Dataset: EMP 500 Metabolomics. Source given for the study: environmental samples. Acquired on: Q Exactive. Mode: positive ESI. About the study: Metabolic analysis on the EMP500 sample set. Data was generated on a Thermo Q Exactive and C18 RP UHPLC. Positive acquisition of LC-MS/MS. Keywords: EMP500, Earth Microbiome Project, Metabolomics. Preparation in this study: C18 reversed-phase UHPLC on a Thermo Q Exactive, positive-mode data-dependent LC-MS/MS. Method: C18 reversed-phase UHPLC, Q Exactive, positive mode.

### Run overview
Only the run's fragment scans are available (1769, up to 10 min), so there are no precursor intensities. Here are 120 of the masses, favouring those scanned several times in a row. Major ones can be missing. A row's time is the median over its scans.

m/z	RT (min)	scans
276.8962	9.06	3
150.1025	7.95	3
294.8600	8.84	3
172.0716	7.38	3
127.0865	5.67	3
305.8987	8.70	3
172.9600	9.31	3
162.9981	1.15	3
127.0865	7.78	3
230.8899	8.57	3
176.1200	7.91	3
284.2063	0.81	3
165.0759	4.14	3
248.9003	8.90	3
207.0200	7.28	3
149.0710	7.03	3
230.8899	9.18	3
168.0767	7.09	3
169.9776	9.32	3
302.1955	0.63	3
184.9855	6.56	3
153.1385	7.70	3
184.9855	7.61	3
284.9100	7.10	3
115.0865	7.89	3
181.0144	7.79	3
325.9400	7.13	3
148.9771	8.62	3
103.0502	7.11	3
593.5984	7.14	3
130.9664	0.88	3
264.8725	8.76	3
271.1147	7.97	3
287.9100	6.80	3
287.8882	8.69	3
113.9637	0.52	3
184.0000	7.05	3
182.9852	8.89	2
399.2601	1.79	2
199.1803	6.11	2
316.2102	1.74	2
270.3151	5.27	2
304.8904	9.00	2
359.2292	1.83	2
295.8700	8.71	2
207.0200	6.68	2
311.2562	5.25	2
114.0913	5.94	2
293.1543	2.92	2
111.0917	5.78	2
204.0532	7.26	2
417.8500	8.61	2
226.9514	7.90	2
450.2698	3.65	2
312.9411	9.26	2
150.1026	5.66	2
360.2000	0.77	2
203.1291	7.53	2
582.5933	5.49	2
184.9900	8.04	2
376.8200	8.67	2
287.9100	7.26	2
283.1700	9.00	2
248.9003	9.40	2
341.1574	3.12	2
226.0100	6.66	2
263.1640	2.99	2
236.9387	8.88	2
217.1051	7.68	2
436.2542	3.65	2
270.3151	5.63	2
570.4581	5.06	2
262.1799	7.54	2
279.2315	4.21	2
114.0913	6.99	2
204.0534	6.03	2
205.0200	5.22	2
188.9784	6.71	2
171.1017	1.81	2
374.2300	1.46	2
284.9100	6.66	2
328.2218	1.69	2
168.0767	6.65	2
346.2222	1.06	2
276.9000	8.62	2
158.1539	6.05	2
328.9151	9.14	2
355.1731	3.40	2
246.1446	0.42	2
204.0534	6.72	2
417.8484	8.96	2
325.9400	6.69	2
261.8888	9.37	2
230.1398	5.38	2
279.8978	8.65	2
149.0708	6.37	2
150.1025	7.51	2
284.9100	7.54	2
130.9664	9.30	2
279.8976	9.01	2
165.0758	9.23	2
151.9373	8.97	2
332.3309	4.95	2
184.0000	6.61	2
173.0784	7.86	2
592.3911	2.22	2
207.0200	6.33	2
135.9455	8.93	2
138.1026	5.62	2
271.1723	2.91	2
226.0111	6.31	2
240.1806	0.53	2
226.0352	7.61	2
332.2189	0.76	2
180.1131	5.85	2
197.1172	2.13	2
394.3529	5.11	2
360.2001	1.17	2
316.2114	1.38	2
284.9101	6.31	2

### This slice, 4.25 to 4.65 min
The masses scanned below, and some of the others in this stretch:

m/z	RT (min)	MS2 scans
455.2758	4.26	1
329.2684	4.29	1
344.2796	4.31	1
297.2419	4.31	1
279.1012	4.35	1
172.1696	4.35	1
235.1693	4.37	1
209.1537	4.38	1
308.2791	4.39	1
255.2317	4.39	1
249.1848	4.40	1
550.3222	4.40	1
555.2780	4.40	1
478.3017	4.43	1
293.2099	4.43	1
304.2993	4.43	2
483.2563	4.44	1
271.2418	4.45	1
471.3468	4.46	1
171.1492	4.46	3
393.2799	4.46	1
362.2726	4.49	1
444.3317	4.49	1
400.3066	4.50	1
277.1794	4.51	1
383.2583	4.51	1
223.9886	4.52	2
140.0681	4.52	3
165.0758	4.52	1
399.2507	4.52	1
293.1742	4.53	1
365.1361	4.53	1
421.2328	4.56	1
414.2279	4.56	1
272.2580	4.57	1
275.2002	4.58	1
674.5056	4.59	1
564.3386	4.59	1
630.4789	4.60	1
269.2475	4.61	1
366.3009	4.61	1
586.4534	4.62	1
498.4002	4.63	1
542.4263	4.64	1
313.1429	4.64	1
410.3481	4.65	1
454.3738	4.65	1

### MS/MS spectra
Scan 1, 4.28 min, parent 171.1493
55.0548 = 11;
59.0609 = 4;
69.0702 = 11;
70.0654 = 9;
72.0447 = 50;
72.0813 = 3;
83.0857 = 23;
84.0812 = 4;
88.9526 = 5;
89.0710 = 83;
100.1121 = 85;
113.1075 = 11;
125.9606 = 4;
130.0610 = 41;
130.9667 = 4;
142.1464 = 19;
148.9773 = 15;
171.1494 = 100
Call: C9H19N2O+; most likely C9H18N2O as [M+H]+. No structure assigned. (p = 0.90)

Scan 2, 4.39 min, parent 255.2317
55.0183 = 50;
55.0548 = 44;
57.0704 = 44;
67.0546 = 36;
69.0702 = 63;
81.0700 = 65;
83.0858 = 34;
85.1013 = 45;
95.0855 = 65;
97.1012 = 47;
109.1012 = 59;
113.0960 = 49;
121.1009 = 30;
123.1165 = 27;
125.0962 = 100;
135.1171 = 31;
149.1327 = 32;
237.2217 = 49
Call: Ion formula C16H31O2+; adduct and structure open. (p = 1.00) Likely class: Fatty Acyls.

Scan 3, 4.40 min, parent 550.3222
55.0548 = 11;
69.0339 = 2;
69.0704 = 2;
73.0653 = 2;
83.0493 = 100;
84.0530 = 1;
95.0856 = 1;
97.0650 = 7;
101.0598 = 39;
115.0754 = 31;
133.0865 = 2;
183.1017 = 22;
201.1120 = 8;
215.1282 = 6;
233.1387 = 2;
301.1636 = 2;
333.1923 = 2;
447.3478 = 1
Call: C26H48NO11+; most likely C26H44O11 as [M+NH4]+. No structure assigned. (p = 0.98) Likely class: Carboxylic acids and derivatives.

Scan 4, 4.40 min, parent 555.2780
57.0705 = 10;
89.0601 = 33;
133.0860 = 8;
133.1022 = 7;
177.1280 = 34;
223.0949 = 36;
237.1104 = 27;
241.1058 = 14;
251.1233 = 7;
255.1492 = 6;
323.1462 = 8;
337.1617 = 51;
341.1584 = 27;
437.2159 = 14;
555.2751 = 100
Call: Comes out with scan 3, and together they fit one molecule, C26H44O11, as [M+NH4]+ there and [M+Na]+ here. So this ion is probably C26H44NaO11+.

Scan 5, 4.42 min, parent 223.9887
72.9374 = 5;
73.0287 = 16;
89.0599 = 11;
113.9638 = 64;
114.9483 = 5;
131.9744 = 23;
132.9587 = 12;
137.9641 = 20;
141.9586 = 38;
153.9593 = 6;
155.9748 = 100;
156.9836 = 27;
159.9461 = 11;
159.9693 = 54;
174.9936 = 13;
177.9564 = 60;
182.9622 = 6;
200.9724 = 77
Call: Reads as inorganic or metal-containing ion. (p = 0.80)

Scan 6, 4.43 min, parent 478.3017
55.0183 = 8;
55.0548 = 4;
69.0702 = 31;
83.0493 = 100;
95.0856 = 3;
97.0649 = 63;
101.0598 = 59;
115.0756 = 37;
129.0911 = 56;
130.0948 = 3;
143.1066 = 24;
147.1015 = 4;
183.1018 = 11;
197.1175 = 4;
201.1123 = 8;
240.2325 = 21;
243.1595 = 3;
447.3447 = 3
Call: Ion formula C23H44NO9+; adduct and structure open. (p = 0.99)

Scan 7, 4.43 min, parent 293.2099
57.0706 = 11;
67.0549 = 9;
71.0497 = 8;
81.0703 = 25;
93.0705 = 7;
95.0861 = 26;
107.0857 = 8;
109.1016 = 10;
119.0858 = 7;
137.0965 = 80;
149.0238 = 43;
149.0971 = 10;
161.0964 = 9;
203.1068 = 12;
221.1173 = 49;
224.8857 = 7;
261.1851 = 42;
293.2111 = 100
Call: Ion formula probably C18H29O3+. (p = 0.79)

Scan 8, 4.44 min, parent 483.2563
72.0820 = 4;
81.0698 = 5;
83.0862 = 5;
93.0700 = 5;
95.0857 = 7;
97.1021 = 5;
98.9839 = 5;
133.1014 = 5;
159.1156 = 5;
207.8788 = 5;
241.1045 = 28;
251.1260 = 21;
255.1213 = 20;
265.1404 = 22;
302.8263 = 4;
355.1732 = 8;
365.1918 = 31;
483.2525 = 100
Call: By mass alone: 133.1014 C10H13+, 95.0857 C7H11+, 93.0700 C7H9+, 83.0862 C6H11+, 81.0698 C6H9+.

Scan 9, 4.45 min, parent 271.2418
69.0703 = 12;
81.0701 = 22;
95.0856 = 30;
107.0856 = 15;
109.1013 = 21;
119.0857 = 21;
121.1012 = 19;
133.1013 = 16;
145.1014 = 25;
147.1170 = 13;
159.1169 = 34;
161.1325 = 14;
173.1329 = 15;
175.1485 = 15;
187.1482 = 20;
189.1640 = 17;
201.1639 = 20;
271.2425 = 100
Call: Fragments: 159.1169 C12H15+, 145.1014 C11H13+, 95.0856 C7H11+, 81.0701 C6H9+. Ion formula C20H31+; adduct and structure open. (p = 1.00)

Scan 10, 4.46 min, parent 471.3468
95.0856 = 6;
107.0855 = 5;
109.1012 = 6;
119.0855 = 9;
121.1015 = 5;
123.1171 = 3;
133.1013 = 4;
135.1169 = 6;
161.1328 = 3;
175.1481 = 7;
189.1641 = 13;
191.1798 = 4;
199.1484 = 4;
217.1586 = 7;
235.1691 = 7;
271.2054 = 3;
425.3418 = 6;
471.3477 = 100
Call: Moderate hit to enoxolone, CC1(C(=O)O)CCC2(C)CCC3(C)C(=CC(=O)C4C5(C)CCC(O)C(C)(C)C5CCC43C)C2C1; C30H46O4 as [M+H]+. The formula is firmer than the structure. The spectrum does not separate it from CC1(C(=O)O)CCC2(C)CCC3(C)C(=C2C1)CC(=O)C1C2(C)CCC(O)C(C)(C)C2CCC13C. Compound class: Prenol lipids.

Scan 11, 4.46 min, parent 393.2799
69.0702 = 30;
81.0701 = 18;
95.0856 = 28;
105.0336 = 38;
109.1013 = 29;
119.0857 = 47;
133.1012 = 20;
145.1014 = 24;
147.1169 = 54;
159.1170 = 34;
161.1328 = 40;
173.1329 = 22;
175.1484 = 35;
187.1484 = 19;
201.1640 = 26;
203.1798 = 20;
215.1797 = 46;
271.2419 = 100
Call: Fragment formulas: 271.2419 C20H31+, 147.1169 C11H15+. Ion formula probably C27H37O2+. (p = 0.56)

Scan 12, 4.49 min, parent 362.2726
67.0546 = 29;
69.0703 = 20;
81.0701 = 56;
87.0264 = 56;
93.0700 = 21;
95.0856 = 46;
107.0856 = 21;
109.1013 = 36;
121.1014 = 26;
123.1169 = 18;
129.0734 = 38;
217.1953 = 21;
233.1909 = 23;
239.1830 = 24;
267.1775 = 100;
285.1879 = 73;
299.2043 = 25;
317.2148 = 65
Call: C19H40NO3S+; most likely C19H36O3S as [M+NH4]+. No structure assigned. (p = 0.78)

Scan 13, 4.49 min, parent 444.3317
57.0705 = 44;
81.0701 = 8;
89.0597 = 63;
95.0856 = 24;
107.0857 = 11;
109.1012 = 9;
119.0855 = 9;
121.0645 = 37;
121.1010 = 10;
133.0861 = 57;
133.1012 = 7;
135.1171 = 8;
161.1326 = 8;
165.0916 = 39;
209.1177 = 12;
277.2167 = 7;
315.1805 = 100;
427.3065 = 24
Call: Assigned ions: 315.1805 C16H27O6+, 165.0916 C10H13O2+, 57.0705 C4H9+. [M+NH4]+ of C24H42O6; best candidate, uncertain: CC(C)(C)CC(C)(C)c1ccc(OCCOCCOCCOCCOCCO)cc1. (p = 0.55).
Candidates for C24H42O6 [M+NH4]+, with the chance of each: CC(C)(C)CC(C)(C)c1ccc(OCCOCCOCCOCCOCCO)cc1, p=0.55; other, p=0.45

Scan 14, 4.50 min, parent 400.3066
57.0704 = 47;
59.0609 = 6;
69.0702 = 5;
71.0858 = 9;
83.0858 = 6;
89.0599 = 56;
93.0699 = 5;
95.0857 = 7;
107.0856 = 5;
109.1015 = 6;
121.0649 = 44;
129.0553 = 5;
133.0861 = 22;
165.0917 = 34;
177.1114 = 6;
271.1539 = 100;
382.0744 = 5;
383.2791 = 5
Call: Assigned ions: 271.1539 C14H23O5+, 165.0917 C10H13O2+, 121.0649 C8H9O+, 57.0704 C4H9+. Likely Triton X-45(n=4), CC(C)(C)CC(C)(C)c1ccc(OCCOCCOCCOCCO)cc1 (C22H38O5, [M+NH4]+). (p = 0.77). Likely class: Benzene and substituted derivatives.
Candidates for C22H38O5 [M+NH4]+, with the chance of each: Triton X-45(n=4), CC(C)(C)CC(C)(C)c1ccc(OCCOCCOCCOCCO)cc1, p=0.77; other, p=0.23

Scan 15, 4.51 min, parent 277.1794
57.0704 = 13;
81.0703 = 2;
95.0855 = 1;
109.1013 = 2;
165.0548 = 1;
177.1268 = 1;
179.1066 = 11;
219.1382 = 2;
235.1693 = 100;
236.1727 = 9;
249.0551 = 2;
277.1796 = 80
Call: [M+H]+ of C17H24O3; a weak lead is (2,6-ditert-butyl-4-formylphenyl) acetate, CC(=O)Oc1c(C(C)(C)C)cc(C=O)cc1C(C)(C)C or something close to it. (p = 0.50).
Candidates for C17H24O3 [M+H]+, with the chance of each: (2,6-ditert-butyl-4-formylphenyl) acetate, CC(=O)Oc1c(C(C)(C)C)cc(C=O)cc1C(C)(C)C, p=0.27; (2,4-ditert-butyl-6-formylphenyl) acetate, CC(=O)Oc1c(C=O)cc(C(C)(C)C)cc1C(C)(C)C, p=0.05; (3,6-ditert-butyl-2-formylphenyl) acetate, CC(=O)Oc1c(C(C)(C)C)ccc(C(C)(C)C)c1C=O, p=0.03; CC(=O)OC=C1C=C(C(C)(C)C)C(=O)C(C(C)(C)C)=C1, p=0.03; other, p=0.62

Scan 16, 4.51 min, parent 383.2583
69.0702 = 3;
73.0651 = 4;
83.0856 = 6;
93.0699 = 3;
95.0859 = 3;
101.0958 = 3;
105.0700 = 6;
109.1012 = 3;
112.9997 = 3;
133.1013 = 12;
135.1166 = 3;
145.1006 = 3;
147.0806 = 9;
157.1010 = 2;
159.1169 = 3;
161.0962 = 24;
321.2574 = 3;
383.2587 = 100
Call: Ion formula C25H35O3+; adduct and structure open. (p = 1.00).
Candidates, with the chance of each: Ophiobolin A, CC(C)=CC1CC(C)C2(CCC3(C)CC4C(C(=O)CC4(C)O)C(C=O)=CCC32)O1 as [M+H-H2O]+, p=0.14; CC(C=O)=CC=CC=C(C)C=CC=C(C)C(=O)CC1=C(C)CC(O)CC1(C)C as [M+H]+, p=0.04; 5,6-epoxy-3-hydroxy-5,6-dihydro-12'-apo-beta-caroten-12'-al, CC(C=O)=CC=CC=C(C)C=CC=C(C)C=CC12OC1(C)CC(O)CC2(C)C as [M+H]+, p=0.03; CC(C=O)=CC=CC=C(C)C=CC=C(C)C=C=C1C(C)(C)CC(O)CC1(C)O as [M+H]+, p=0.03; other, p=0.76

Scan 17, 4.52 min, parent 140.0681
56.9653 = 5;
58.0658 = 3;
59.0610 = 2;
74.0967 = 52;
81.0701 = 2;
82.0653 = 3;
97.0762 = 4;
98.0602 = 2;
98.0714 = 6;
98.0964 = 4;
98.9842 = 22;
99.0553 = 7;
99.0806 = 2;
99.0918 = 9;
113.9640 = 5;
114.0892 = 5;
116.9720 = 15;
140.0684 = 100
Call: By mass alone: 99.0553 C4H7N2O+, 98.0714 C4H8N3+.

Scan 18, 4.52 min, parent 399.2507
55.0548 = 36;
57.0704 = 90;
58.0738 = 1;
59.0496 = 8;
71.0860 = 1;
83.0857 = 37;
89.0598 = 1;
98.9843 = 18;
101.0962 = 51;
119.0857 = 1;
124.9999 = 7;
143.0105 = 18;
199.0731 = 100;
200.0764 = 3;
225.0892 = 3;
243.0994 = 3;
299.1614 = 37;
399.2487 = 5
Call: Fragment formulas: 199.0731 C6H16O5P+, 57.0704 C4H9+. Best structure, with high confidence: Tri(butoxyethyl)phosphate, CCCCOCCOP(=O)(OCCOCCCC)OCCOCCCC (C18H39O7P, [M+H]+). (p = 0.97). Likely class: Organic phosphoric acids and derivatives.
Candidates for C18H39O7P [M+H]+, with the chance of each: Tri(butoxyethyl)phosphate, CCCCOCCOP(=O)(OCCOCCCC)OCCOCCCC, p=0.97; other, p=0.03

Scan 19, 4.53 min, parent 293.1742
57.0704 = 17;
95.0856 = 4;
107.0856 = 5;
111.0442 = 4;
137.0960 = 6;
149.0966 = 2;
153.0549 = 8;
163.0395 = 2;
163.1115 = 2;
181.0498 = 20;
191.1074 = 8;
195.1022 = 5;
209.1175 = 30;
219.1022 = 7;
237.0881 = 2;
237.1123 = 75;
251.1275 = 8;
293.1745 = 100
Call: Peaks explained: 237.1123 C13H17O4+, 209.1175 C12H17O3+, 191.1074 C12H15O2+, 181.0498 C9H9O4+, 153.0549 C8H9O3+, 57.0704 C4H9+. C17H25O4+; most likely C17H24O4 as [M+H]+. No structure assigned. (p = 0.80)

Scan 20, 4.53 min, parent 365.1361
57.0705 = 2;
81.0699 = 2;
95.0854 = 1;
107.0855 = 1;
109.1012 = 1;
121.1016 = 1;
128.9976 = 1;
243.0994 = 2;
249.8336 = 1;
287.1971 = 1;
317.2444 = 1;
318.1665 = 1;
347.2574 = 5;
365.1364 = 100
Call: Ion formula probably C20H22NaO5+. (p = 0.62).
Candidates for C20H22O5 [M+Na]+, with the chance of each: COc1cc2cc(c1OC)Oc1ccc(cc1)CCCOC(=O)CC2, p=0.09; Myricatomentogenin, COc1c2ccc(c1O)CCCCC(=O)CCc1ccc(O)c(c1)O2, p=0.06; COc1cc2cc(c1OC)Oc1ccc(cc1)CCC(=O)OCCC2, p=0.04; Hydroxygaleon, COc1cc2ccc1Oc1cc(ccc1O)C(O)CC(=O)CCCC2, p=0.04; other, p=0.77

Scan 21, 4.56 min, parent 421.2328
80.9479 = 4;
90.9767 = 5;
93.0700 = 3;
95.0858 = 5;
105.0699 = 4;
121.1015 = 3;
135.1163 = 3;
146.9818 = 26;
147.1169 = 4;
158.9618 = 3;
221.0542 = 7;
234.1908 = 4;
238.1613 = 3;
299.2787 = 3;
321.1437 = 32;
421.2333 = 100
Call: Comes out with scan 18, and the two masses fit one molecule, C18H39O7P, as [M+H]+ there and [M+Na]+ here. [M+Na]+ of C18H39O7P: Tri(butoxyethyl)phosphate, CCCCOCCOP(=O)(OCCOCCCC)OCCOCCCC, or an isomer much like it. (p = 0.98). Likely class: Organic phosphoric acids and derivatives.
Candidates for C18H39O7P [M+Na]+, with the chance of each: Tri(butoxyethyl)phosphate, CCCCOCCOP(=O)(OCCOCCCC)OCCOCCCC, p=0.44; other, p=0.56

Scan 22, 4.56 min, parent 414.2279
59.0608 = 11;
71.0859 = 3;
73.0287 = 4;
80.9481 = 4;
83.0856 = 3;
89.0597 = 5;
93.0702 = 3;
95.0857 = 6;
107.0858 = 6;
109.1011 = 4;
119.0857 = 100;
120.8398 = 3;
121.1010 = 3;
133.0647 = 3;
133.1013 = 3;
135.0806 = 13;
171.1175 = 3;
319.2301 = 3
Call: Ion formula probably C24H32NO5+. (p = 0.67)

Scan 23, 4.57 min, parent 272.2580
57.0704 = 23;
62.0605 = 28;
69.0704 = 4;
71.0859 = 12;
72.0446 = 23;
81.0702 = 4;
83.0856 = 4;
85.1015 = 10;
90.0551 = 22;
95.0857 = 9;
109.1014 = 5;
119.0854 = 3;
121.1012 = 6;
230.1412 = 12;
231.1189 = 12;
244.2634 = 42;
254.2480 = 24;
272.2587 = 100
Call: Assigned ions: 254.2480 C16H32NO+, 244.2634 C15H34NO+, 62.0605 C2H8NO+, 57.0704 C4H9+. N-acylethanolamine; NAE 14:0; C16H33NO2; [M+H]+.

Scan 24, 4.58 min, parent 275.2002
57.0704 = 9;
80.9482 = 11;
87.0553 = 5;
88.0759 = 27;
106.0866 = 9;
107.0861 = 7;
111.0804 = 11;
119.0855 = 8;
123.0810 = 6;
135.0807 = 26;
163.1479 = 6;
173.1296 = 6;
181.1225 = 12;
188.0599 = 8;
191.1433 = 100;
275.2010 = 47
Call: Assigned ions: 191.1433 C13H19O+, 135.0807 C9H11O+. Ion formula probably C18H27O2+. May be an in-source fragment. (p = 0.56)

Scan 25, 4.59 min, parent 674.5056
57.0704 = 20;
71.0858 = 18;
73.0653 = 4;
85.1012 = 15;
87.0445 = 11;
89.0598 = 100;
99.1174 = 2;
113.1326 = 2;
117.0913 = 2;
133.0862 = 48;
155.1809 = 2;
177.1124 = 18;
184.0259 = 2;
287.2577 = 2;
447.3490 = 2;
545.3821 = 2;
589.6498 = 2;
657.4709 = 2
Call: [M+NH4]+ of C33H68O12; a weak lead is CCCCCCCCCCCOCCOCCOCCOCCOCCOCCOCCOCCOCCOCCOCCO or something close to it. (p = 0.66) Likely class: Organooxygen compounds.

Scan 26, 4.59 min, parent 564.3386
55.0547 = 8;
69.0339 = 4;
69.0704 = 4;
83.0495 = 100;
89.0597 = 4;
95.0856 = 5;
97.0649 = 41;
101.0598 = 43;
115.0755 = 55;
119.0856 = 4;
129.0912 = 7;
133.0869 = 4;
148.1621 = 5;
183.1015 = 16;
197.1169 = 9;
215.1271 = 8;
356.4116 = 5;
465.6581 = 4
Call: Fragments: 115.0755 C6H11O2+, 101.0598 C5H9O2+, 97.0649 C6H9O+, 83.0495 C5H7O+. C27H50NO11+; most likely C27H46O11 as [M+NH4]+. No structure assigned. (p = 0.95) Likely class: Carboxylic acids and derivatives.

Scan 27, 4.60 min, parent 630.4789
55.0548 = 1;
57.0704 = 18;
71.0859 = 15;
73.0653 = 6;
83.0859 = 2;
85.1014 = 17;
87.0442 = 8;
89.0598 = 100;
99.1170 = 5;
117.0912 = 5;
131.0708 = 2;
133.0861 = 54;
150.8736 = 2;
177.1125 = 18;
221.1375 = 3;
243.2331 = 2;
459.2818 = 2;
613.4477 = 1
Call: [M+NH4]+ of C31H64O11; a weak lead is CCCCCCCCCCCOCCOCCOCCOCCOCCOCCOCCOCCOCCOCCO or something close to it. (p = 0.61) Likely class: Organooxygen compounds.

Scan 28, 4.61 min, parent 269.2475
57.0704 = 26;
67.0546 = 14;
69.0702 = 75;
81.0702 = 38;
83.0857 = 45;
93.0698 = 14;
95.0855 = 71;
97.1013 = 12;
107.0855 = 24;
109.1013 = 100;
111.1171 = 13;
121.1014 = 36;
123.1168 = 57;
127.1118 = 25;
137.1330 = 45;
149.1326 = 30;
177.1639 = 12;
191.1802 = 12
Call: Assigned product ions: 123.1168 C9H15+, 109.1013 C8H13+, 95.0855 C7H11+, 69.0702 C5H9+. C17H33O2+; most likely C17H32O2 as [M+H]+. No structure assigned. (p = 0.85).
Candidates for C17H32O2 [M+H]+, with the chance of each: CC(O)CC1C(C)(O)CCC2C(C)(C)CCCC21C, p=0.16; other, p=0.84

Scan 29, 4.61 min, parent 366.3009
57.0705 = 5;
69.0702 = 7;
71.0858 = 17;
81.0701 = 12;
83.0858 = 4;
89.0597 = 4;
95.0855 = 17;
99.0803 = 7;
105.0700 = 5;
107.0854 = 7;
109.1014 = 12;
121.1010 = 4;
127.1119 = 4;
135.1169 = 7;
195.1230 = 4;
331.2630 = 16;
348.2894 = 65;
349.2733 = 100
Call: Assigned ions: 349.2733 C22H37O3+, 348.2894 C22H38NO2+, 71.0858 C5H11+. Ion formula C22H40NO3+; adduct and structure open. (p = 0.99)

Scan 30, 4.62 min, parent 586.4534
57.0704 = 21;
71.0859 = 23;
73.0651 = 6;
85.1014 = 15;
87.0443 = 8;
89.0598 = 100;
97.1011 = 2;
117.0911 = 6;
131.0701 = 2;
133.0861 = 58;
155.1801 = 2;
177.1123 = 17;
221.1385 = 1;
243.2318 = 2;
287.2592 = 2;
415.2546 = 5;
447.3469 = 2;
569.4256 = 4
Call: [M+NH4]+ of C29H60O10; a weak lead is CCCCCCCCCCCOCCOCCOCCOCCOCCOCCOCCOCCOCCO or something close to it. (p = 0.62) Likely class: Organooxygen compounds.

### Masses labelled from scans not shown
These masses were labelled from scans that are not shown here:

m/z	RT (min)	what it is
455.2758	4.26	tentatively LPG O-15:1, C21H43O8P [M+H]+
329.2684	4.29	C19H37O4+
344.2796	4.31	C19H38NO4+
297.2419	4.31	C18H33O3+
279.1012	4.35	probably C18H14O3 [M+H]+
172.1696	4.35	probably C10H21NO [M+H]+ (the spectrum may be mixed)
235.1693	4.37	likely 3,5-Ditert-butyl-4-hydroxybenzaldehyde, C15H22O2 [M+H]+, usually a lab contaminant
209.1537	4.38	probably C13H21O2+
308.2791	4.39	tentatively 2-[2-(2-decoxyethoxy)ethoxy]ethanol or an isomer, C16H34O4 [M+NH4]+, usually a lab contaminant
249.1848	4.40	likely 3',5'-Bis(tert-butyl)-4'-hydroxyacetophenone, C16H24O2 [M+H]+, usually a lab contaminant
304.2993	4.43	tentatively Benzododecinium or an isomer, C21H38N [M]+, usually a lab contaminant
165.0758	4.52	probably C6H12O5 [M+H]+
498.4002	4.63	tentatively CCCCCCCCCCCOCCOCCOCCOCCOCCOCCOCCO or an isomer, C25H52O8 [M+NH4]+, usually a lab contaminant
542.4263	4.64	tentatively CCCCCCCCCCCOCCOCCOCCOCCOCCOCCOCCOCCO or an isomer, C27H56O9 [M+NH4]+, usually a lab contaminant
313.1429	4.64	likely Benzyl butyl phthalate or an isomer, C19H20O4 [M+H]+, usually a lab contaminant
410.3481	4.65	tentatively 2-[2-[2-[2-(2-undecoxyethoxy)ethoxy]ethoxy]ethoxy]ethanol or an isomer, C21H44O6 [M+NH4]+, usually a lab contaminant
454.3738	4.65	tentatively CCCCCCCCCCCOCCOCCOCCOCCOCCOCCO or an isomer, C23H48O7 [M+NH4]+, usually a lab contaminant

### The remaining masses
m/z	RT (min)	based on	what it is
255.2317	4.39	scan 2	C16H31O2+
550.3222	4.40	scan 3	probably C26H44O11 [M+NH4]+
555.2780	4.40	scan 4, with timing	probably [M+Na]+ of the molecule that gives 550.3222 (C26H44O11)
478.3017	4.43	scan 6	C23H44NO9+
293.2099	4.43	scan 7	tentatively C18H29O3+
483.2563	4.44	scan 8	unknown
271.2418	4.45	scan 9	C20H31+
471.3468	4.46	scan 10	tentatively enoxolone or an isomer, C30H46O4 [M+H]+
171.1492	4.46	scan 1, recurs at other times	probably C9H18N2O [M+H]+ (perhaps background, or a peak's tail)
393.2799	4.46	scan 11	tentatively C27H37O2+
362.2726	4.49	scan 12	probably C19H36O3S [M+NH4]+
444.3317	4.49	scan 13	tentatively CC(C)(C)CC(C)(C)c1ccc(OCCOCCOCCOCCOCCO)cc1, C24H42O6 [M+NH4]+, usually a lab contaminant
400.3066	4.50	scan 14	likely Triton X-45(n=4), C22H38O5 [M+NH4]+, usually a lab contaminant
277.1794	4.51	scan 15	tentatively (2,6-ditert-butyl-4-formylphenyl) acetate or an isomer, C17H24O3 [M+H]+, usually a lab contaminant
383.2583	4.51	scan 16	C25H35O3+
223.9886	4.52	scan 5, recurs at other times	probably an inorganic or metal-containing ion (perhaps background, or a peak's tail)
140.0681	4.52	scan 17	unknown
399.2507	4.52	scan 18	Tri(butoxyethyl)phosphate, C18H39O7P [M+H]+, usually a lab contaminant
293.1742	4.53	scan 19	probably C17H24O4 [M+H]+
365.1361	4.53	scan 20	tentatively C20H22NaO5+
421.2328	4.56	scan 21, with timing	probably [M+Na]+ of the molecule that gives 399.2507 (Tri(butoxyethyl)phosphate), usually a lab contaminant
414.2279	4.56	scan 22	tentatively C24H32NO5+
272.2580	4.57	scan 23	NAE 14:0, C16H33NO2 [M+H]+
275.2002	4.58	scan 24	tentatively C18H27O2+
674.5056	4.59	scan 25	tentatively CCCCCCCCCCCOCCOCCOCCOCCOCCOCCOCCOCCOCCOCCOCCO or an isomer, C33H68O12 [M+NH4]+, usually a lab contaminant
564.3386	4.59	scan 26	probably C27H46O11 [M+NH4]+
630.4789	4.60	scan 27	tentatively CCCCCCCCCCCOCCOCCOCCOCCOCCOCCOCCOCCOCCOCCO or an isomer, C31H64O11 [M+NH4]+, usually a lab contaminant
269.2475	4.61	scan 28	probably C17H32O2 [M+H]+
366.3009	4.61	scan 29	C22H40NO3+
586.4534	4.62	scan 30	tentatively CCCCCCCCCCCOCCOCCOCCOCCOCCOCCOCCOCCOCCO or an isomer, C29H60O10 [M+NH4]+, usually a lab contaminant

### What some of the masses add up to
- At 4.40 min, 2 masses probably come from one molecule, C26H44O11: 550.3222 [M+NH4]+ and 555.2780 [M+Na]+.
- At 4.52 min, 2 masses probably come from one molecule, Tri(butoxyethyl)phosphate (C18H39O7P), usually a lab contaminant: 399.2507 [M+H]+ and 421.2328 [M+Na]+.